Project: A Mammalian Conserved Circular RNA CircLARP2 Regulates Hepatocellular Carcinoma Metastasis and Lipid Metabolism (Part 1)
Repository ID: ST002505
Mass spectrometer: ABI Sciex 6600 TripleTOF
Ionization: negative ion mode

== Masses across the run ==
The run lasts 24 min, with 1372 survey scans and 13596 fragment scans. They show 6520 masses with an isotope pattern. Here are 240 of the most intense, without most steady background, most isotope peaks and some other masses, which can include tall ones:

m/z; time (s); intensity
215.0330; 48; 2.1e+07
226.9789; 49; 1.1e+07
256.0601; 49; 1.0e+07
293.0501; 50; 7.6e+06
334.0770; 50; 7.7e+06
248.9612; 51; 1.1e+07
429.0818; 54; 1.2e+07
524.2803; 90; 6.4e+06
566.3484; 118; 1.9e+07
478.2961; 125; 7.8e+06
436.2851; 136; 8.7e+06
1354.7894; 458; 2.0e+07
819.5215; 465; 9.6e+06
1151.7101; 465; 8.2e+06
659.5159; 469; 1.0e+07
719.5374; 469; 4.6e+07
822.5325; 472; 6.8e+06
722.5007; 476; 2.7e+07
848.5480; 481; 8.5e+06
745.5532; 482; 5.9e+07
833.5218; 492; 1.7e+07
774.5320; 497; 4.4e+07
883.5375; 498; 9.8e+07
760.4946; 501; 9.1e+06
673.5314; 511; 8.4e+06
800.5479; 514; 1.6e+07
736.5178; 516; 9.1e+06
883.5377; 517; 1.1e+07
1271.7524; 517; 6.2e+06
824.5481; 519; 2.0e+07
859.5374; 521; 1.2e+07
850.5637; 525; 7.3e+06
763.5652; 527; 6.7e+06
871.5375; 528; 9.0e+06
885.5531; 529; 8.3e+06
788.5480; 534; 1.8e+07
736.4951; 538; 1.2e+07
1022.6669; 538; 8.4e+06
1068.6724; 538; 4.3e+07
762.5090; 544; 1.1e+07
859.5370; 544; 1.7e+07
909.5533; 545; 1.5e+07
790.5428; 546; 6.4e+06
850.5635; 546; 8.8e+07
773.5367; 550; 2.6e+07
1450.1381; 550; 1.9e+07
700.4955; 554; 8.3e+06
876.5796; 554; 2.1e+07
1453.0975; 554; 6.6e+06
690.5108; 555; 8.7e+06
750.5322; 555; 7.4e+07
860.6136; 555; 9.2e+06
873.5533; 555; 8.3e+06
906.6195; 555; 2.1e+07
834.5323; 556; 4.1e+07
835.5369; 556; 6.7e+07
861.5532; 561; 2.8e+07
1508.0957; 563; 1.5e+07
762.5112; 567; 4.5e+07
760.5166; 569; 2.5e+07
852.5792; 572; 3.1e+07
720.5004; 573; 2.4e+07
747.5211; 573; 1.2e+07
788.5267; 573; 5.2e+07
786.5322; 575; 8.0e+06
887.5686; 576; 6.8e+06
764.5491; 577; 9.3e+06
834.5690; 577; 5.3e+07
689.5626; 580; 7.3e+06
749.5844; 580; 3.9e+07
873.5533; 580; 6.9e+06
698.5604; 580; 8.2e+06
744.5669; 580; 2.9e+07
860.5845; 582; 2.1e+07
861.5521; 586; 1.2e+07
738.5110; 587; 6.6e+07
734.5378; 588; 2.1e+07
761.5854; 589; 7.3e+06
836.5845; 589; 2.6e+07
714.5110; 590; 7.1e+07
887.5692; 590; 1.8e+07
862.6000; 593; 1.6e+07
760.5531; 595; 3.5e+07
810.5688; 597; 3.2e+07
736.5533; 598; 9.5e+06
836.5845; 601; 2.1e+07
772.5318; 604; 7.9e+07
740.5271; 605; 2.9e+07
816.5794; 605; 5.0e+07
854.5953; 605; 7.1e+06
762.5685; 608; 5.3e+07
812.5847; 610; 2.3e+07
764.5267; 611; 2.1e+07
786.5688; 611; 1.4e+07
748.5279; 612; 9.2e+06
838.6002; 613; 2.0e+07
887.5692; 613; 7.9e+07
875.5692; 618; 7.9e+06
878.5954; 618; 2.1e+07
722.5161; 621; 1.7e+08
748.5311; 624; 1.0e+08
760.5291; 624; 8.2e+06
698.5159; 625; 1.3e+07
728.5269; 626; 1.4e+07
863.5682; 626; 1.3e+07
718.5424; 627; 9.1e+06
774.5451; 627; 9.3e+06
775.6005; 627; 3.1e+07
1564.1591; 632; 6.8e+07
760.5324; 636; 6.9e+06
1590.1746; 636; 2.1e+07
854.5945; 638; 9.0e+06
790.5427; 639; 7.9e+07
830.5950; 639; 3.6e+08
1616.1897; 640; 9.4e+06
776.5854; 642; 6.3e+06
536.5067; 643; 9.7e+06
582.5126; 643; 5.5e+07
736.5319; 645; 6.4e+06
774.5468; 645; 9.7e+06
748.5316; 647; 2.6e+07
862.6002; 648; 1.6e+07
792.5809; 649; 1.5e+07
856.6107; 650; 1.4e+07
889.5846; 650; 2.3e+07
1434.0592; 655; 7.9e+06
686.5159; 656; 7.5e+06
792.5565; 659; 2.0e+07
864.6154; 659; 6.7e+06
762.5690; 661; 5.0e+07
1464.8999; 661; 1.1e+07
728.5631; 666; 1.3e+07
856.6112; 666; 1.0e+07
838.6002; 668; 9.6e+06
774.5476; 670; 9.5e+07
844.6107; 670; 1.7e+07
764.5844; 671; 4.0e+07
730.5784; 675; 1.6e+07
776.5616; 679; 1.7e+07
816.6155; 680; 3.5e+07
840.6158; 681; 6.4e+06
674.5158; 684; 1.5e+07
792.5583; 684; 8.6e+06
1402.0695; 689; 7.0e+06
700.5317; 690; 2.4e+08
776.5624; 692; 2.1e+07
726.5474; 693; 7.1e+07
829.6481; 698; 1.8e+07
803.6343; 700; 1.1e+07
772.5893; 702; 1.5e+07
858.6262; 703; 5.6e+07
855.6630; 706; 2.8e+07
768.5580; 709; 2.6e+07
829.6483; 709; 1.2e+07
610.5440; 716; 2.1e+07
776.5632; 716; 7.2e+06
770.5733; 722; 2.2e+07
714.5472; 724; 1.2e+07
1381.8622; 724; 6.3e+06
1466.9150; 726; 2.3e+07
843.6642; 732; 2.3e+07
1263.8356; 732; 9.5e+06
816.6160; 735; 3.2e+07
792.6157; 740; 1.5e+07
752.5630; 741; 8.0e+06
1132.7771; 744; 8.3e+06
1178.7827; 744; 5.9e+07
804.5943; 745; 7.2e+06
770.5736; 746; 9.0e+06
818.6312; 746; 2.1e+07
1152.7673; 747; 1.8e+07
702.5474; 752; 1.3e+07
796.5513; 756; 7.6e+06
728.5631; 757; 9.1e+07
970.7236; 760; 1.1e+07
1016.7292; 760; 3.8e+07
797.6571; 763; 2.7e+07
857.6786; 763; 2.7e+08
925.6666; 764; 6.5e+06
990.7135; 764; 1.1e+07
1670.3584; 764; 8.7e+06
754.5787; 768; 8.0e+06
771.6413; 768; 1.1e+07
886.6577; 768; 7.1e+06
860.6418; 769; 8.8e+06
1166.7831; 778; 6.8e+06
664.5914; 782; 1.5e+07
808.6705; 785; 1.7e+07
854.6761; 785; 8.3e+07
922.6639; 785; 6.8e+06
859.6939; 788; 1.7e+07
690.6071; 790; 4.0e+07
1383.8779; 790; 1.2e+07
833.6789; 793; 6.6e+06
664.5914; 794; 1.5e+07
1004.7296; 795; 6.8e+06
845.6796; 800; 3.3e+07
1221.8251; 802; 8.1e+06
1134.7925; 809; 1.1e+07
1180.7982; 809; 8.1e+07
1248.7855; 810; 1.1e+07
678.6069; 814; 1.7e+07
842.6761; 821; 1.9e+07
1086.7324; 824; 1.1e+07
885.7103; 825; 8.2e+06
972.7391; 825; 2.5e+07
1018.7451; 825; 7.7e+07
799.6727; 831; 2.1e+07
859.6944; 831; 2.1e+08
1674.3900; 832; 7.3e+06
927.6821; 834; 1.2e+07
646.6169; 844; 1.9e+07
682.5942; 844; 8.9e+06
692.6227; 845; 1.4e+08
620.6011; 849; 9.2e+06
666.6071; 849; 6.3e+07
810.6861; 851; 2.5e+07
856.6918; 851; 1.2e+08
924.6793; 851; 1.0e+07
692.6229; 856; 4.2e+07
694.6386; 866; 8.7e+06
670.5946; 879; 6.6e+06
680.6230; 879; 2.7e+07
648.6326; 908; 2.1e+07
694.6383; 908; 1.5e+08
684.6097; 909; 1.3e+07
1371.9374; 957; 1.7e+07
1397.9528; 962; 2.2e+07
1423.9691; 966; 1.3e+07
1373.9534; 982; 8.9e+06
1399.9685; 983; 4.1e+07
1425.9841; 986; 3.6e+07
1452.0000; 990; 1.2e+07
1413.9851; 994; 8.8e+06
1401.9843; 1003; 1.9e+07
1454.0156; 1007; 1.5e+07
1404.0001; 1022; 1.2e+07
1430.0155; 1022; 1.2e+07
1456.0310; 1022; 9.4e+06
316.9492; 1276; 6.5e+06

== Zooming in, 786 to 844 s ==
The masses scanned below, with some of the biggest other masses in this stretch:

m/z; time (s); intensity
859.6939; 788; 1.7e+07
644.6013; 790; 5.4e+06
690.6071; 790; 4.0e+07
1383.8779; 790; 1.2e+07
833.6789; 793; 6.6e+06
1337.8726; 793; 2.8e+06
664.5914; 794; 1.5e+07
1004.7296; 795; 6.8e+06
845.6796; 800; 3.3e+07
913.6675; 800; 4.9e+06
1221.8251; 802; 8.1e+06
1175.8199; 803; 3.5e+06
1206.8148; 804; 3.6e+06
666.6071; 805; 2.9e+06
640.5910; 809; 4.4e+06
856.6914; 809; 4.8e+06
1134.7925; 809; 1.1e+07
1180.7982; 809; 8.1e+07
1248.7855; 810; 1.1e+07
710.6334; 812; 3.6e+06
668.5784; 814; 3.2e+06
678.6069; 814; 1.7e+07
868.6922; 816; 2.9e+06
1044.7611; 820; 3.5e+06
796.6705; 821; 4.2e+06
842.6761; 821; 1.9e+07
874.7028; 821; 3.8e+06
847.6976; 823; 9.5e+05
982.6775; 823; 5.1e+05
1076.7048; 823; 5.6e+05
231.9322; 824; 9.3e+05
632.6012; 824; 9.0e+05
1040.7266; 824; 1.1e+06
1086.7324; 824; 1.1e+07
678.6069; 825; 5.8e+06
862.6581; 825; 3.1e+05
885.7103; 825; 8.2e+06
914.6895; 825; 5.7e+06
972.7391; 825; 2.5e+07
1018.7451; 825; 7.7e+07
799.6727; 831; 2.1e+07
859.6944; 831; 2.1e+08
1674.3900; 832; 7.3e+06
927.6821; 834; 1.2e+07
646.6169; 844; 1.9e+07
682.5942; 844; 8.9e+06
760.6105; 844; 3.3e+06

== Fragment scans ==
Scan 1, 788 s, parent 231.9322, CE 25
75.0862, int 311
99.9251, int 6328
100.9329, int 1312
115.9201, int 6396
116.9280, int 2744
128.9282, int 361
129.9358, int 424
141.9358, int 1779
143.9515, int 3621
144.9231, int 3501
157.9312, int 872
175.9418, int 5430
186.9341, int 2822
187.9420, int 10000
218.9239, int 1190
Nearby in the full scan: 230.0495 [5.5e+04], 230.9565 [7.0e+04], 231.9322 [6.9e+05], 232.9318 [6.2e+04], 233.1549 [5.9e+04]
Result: Reads as inorganic or metal-containing ion. Confidence 0.80.

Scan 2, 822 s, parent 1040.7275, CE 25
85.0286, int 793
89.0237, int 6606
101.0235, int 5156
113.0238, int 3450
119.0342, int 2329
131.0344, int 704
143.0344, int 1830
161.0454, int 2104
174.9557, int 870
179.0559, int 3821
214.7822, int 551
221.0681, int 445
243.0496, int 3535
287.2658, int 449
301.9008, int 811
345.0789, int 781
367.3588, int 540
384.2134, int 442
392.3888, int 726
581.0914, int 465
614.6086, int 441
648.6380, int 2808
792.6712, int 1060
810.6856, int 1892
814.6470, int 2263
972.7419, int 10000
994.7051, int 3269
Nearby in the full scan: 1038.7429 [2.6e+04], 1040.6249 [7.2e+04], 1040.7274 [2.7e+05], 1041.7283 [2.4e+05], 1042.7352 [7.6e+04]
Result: Composition C55H103NNaO15-; not identified further. Another ion of the same compound would help confirm this.

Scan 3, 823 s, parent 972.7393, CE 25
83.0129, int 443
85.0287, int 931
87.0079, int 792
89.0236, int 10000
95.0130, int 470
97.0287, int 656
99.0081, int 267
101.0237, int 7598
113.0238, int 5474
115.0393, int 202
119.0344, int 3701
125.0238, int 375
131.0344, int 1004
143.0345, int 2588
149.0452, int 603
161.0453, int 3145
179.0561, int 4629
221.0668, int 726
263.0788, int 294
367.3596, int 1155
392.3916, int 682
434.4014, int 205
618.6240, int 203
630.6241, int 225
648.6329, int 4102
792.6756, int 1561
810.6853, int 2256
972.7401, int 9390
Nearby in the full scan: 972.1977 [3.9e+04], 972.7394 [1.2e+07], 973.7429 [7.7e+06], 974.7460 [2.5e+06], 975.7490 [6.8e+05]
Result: Composition C54H102NO13-; not identified further.

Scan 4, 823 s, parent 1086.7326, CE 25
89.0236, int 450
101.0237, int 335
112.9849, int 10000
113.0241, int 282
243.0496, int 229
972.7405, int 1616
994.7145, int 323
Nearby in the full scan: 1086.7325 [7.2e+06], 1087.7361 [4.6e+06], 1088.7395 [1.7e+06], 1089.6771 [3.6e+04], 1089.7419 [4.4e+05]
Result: Comes out with scan 3, and together they fit one molecule, C54H103NO13, as [M-H]- there and [M+CF3COO]- here. From this scan alone: Composition C56H105NNaO17-; not identified further. Another ion of the same compound would help confirm this.

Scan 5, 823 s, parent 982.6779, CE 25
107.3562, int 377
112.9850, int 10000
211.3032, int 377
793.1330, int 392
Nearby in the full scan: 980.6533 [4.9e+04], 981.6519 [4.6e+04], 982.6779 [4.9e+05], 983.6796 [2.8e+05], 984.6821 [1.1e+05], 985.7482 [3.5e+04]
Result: Best ion formula, uncertain: C52H98NNaO12P-. Another ion of the same compound would help confirm this.

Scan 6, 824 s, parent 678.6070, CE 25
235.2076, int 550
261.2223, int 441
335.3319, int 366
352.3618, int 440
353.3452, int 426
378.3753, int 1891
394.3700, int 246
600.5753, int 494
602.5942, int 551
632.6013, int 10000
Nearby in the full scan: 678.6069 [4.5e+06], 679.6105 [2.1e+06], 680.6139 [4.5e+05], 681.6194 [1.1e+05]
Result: Composition C42H80NO5-; not identified further. Confidence 1.00.
Peaks:
632.6013: C41H78NO3- (loss of CH2O2)
600.5753: C40H74NO2- (loss of C2H6O3)
378.3753: C25H48NO-
261.2223: C18H29O-
235.2076: C16H27O-

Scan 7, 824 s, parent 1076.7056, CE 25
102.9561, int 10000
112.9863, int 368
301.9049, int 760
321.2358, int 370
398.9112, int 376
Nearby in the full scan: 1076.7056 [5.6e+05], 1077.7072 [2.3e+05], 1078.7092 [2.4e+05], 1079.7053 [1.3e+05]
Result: Best ion formula, uncertain: C55H104ClNNaO15-. Another ion of the same compound would help confirm this.

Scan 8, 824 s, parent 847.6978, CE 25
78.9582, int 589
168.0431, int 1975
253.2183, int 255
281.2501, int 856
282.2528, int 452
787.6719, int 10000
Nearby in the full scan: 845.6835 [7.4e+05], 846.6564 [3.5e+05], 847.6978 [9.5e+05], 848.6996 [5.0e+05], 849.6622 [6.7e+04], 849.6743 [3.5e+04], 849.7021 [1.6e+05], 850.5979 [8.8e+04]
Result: SM 41:0;O2, C46H95N2O6P, [M+HCOO]-; sphingomyelin by its class-specific fragments.
Peaks:
787.6719: C45H92N2O6P- (loss of C2H4O2)
281.2501: C18H33O2-
168.0431: C4H11NO4P-

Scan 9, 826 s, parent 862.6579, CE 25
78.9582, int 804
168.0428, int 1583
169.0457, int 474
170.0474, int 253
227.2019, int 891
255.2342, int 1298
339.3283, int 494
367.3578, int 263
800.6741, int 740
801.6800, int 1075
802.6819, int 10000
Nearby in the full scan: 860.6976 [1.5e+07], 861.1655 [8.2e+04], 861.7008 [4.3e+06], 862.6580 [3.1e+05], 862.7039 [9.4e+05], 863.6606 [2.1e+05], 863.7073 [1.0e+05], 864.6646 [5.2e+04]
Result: Best ion formula, uncertain: C47H93NO10P-. The spectrum may be mixed.

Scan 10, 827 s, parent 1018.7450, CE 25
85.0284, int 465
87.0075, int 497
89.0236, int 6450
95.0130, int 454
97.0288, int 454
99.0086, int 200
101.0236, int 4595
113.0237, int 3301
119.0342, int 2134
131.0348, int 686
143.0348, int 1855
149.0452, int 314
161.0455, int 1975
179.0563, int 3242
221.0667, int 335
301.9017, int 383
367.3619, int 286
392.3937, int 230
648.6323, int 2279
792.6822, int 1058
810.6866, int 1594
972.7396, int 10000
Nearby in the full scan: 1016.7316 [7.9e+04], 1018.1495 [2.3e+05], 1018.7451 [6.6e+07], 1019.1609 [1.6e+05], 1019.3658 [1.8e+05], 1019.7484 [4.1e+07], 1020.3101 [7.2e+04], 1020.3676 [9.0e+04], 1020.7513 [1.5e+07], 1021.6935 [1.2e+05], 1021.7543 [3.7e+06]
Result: Appears at about the same time as scan 3, and together they fit one molecule, C54H103NO13, as [M-H]- there and [M+HCOO]- here. That would make the ion C55H104NO15-.
Peaks:
972.7396: C54H102NO13- (loss of CH2O2)
810.6866: C48H92NO8-
648.6323: C42H82NO3-
179.0563: C6H11O6-
161.0455: C6H9O5-
143.0348: C6H7O4-
131.0348: C5H7O4-

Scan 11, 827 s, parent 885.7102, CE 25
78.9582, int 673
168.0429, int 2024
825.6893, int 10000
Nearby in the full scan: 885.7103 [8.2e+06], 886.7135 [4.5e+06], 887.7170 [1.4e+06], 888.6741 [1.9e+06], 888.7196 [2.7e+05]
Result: Lipid SM 44:2;O2 (C49H97N2O6P, [M+HCOO]-); chains and positions are not fixed. Confidence 1.00.
Peaks:
825.6893: C48H94N2O6P- (loss of C2H4O2)
168.0429: C4H11NO4P-

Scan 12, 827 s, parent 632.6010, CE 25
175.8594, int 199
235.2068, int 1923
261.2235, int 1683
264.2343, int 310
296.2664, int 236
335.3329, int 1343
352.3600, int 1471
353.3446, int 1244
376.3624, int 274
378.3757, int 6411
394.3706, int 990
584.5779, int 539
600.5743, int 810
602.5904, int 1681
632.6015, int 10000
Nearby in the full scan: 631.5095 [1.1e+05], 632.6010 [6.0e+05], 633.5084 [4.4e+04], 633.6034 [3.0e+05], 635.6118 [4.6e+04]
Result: Comes out with scan 6, whose fragments include this mass, so it may be a piece broken off in the ion source. Without that clue: Composition C41H78NO3-; not identified further. Confidence 1.00. Likely class: Fatty Acyls.
Peaks:
632.6015: precursor
602.5904: C40H76NO2- (loss of CH2O)
600.5743: C40H74NO2- (loss of CH4O)
584.5779: C40H74NO- (loss of CH4O2)
394.3706: C25H48NO2-
378.3757: C25H48NO-
353.3446: C23H45O2-
352.3600: C23H46NO-
335.3329: C23H43O-
264.2343: C17H30NO-
261.2235: C18H29O-
235.2068: C16H27O-

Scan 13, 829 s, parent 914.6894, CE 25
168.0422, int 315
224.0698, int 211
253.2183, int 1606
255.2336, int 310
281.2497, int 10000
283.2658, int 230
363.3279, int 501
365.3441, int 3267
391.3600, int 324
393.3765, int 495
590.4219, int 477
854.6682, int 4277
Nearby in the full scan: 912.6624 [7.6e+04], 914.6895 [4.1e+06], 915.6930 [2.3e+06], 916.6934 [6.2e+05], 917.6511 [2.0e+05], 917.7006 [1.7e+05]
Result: Level 3: PC 18:1_24:1 | C50H96NO8P | [M+HCOO]-.
Peaks:
854.6682: C49H93NO8P- (loss of C2H4O2)
590.4219: C31H61NO7P-
365.3441: C24H45O2-
363.3279: C24H43O2-
281.2497: C18H33O2-
253.2183: C16H29O2-

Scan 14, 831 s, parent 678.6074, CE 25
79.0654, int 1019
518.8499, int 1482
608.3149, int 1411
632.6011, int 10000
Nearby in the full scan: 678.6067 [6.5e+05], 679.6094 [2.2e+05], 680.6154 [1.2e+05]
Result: Composition C42H80NO5-; not identified further. Confidence 0.92.
Peaks:
632.6011: C41H78NO3- (loss of CH2O2)

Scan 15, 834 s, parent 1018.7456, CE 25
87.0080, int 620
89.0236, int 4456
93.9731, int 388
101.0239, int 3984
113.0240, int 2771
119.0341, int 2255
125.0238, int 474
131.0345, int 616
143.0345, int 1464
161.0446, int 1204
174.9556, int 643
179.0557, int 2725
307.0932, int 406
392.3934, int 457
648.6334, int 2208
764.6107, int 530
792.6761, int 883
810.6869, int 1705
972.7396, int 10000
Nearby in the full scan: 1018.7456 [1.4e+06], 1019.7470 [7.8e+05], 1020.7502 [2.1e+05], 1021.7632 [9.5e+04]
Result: Elutes with scan 3, and together they fit one molecule, C54H103NO13, as [M-H]- there and [M+HCOO]- here. The ion is then C55H104NO15-.
Peaks:
972.7396: C54H102NO13- (loss of CH2O2)
810.6869: C48H92NO8-
792.6761: C48H90NO7-
648.6334: C42H82NO3-
143.0345: C6H7O4-
131.0345: C5H7O4-
113.0240: C5H5O3-
101.0239: C4H5O3-

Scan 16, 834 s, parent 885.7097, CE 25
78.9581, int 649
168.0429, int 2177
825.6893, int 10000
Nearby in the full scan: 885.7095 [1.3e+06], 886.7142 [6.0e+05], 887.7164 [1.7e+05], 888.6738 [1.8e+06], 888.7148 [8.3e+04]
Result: [M+HCOO]- of SM 44:2;O2, C49H97N2O6P (rule-based lipid annotation). Only the total of carbons and double bonds is known.
Peaks:
825.6893: C48H94N2O6P- (loss of C2H4O2)
168.0429: C4H11NO4P-

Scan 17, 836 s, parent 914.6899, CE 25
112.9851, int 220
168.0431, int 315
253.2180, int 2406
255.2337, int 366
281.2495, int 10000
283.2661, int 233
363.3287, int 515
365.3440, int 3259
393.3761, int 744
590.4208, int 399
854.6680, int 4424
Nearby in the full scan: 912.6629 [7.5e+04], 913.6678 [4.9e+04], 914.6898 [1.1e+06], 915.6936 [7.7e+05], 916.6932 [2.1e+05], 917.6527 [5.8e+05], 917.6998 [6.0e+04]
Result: PC 18:1_24:1, C50H96NO8P, [M+HCOO]-; phosphatidylcholine by its class-specific fragments.
Peaks:
854.6680: C49H93NO8P- (loss of C2H4O2)
393.3761: C26H49O2-
365.3440: C24H45O2-
363.3287: C24H43O2-
281.2495: C18H33O2-
253.2180: C16H29O2-

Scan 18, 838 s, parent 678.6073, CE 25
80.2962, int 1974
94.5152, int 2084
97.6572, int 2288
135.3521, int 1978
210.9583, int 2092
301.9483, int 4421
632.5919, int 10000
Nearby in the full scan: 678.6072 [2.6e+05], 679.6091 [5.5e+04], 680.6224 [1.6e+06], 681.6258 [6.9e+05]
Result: Best ion formula, uncertain: C42H80NO5-. Some main peaks are unassigned, so the spectrum may be mixed.

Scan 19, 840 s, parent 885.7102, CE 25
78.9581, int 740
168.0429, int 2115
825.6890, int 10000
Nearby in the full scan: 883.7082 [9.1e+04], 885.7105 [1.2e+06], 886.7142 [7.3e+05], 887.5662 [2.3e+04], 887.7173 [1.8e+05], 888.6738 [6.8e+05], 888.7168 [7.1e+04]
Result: SM 44:2;O2, C49H97N2O6P, [M+HCOO]-; sphingomyelin by its class-specific fragments.
Peaks:
825.6890: C48H94N2O6P- (loss of C2H4O2)
168.0429: C4H11NO4P-

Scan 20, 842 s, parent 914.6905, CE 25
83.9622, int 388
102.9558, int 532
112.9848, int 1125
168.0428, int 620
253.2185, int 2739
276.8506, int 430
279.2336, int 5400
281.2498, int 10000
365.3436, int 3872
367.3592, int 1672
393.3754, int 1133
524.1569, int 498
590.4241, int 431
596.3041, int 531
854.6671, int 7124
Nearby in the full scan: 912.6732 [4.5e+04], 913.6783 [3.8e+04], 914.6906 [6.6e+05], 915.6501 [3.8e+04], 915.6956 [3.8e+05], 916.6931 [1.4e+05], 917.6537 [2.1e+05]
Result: phosphatidylcholine; PC 42:2; C50H96NO8P; [M+HCOO]-.
Peaks:
854.6671: C49H93NO8P- (loss of C2H4O2)
393.3754: C26H49O2-
367.3592: C24H47O2-
365.3436: C24H45O2-
281.2498: C18H33O2-
279.2336: C18H31O2-
253.2185: C16H29O2-
168.0428: C4H11NO4P-

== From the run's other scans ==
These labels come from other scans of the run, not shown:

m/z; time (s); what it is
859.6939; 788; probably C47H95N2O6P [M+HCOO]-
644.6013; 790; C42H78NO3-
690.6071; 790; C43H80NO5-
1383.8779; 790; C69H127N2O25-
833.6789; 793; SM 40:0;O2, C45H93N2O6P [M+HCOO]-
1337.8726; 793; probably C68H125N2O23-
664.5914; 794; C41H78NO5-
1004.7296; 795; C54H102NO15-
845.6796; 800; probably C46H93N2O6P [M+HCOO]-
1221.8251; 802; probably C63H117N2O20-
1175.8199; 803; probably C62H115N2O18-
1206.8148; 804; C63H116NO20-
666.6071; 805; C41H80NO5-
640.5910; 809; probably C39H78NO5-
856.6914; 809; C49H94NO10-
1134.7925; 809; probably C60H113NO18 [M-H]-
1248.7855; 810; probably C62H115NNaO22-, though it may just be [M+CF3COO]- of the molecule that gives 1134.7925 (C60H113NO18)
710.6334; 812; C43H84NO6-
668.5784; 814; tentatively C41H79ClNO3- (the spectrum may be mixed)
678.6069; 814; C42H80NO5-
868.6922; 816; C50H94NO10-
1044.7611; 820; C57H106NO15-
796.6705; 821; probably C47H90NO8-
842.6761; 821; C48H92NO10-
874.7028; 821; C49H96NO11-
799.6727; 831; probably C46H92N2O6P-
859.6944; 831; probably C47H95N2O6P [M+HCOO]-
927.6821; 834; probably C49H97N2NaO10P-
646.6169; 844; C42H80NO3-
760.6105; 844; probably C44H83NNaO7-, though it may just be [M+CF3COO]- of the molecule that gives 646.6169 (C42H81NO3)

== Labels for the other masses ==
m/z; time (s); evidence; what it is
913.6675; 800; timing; probably [M+HCOO+HCOONa]- of the molecule that gives 845.6796 (C46H93N2O6P)
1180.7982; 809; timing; probably [M+HCOO]- of the molecule that gives 1134.7925 (C60H113NO18)
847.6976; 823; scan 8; SM 41:0;O2, C46H95N2O6P [M+HCOO]-
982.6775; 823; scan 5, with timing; probably [M+HCOO+HCOONa]- of the molecule that gives 914.6895 (PC 18:1_24:1)
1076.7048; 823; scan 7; tentatively C55H104ClNNaO15-
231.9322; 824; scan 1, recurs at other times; probably an inorganic or metal-containing ion (perhaps background, or a peak's tail)
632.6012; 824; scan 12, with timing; C41H78NO3-, probably an in-source fragment of the molecule that gives 678.6069 (C42H80NO5-)
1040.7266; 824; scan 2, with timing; probably [M-H+HCOONa]- of the molecule that gives 1018.7451 (C54H103NO13)
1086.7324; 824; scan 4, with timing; probably [M+HCOO+HCOONa]- of the molecule that gives 1018.7451 (C54H103NO13)
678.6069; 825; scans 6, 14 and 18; C42H80NO5-
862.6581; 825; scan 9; tentatively C47H93NO10P- (the spectrum may be mixed)
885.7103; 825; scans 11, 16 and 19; SM 44:2;O2, C49H97N2O6P [M+HCOO]-
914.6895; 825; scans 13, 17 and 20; PC 18:1_24:1, C50H96NO8P [M+HCOO]-
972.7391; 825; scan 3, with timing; probably [M-H]- of the molecule that gives 1018.7451 (C54H103NO13)
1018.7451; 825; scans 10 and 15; C55H104NO15-, which with 972.7391, 1040.7266 and 1086.7324 fits [M+HCOO]- of C54H103NO13
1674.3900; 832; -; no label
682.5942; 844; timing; probably [M+Cl]- of the molecule that gives 646.6169 (C42H81NO3)

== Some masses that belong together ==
- At 800 s, 2 masses probably come from one molecule, C46H93N2O6P: 845.6796 [M+HCOO]- and 913.6675 [M+HCOO+HCOONa]-.
- At 809 s, 2 masses probably come from one molecule, C60H113NO18: 1134.7925 [M-H]- and 1180.7982 [M+HCOO]-.
- At 825 s, 2 masses probably come from one molecule, PC 18:1_24:1 (C50H96NO8P): 914.6895 [M+HCOO]- and 982.6775 [M+HCOO+HCOONa]-.
- At 825 s, 4 masses probably come from one molecule, C54H103NO13: 1018.7451 [M+HCOO]-, 972.7391 [M-H]-, 1040.7266 [M-H+HCOONa]- and 1086.7324 [M+HCOO+HCOONa]-.
- At 844 s, 2 masses probably come from one molecule, C42H81NO3: 646.6169 [M-H]- and 682.5942 [M+Cl]-.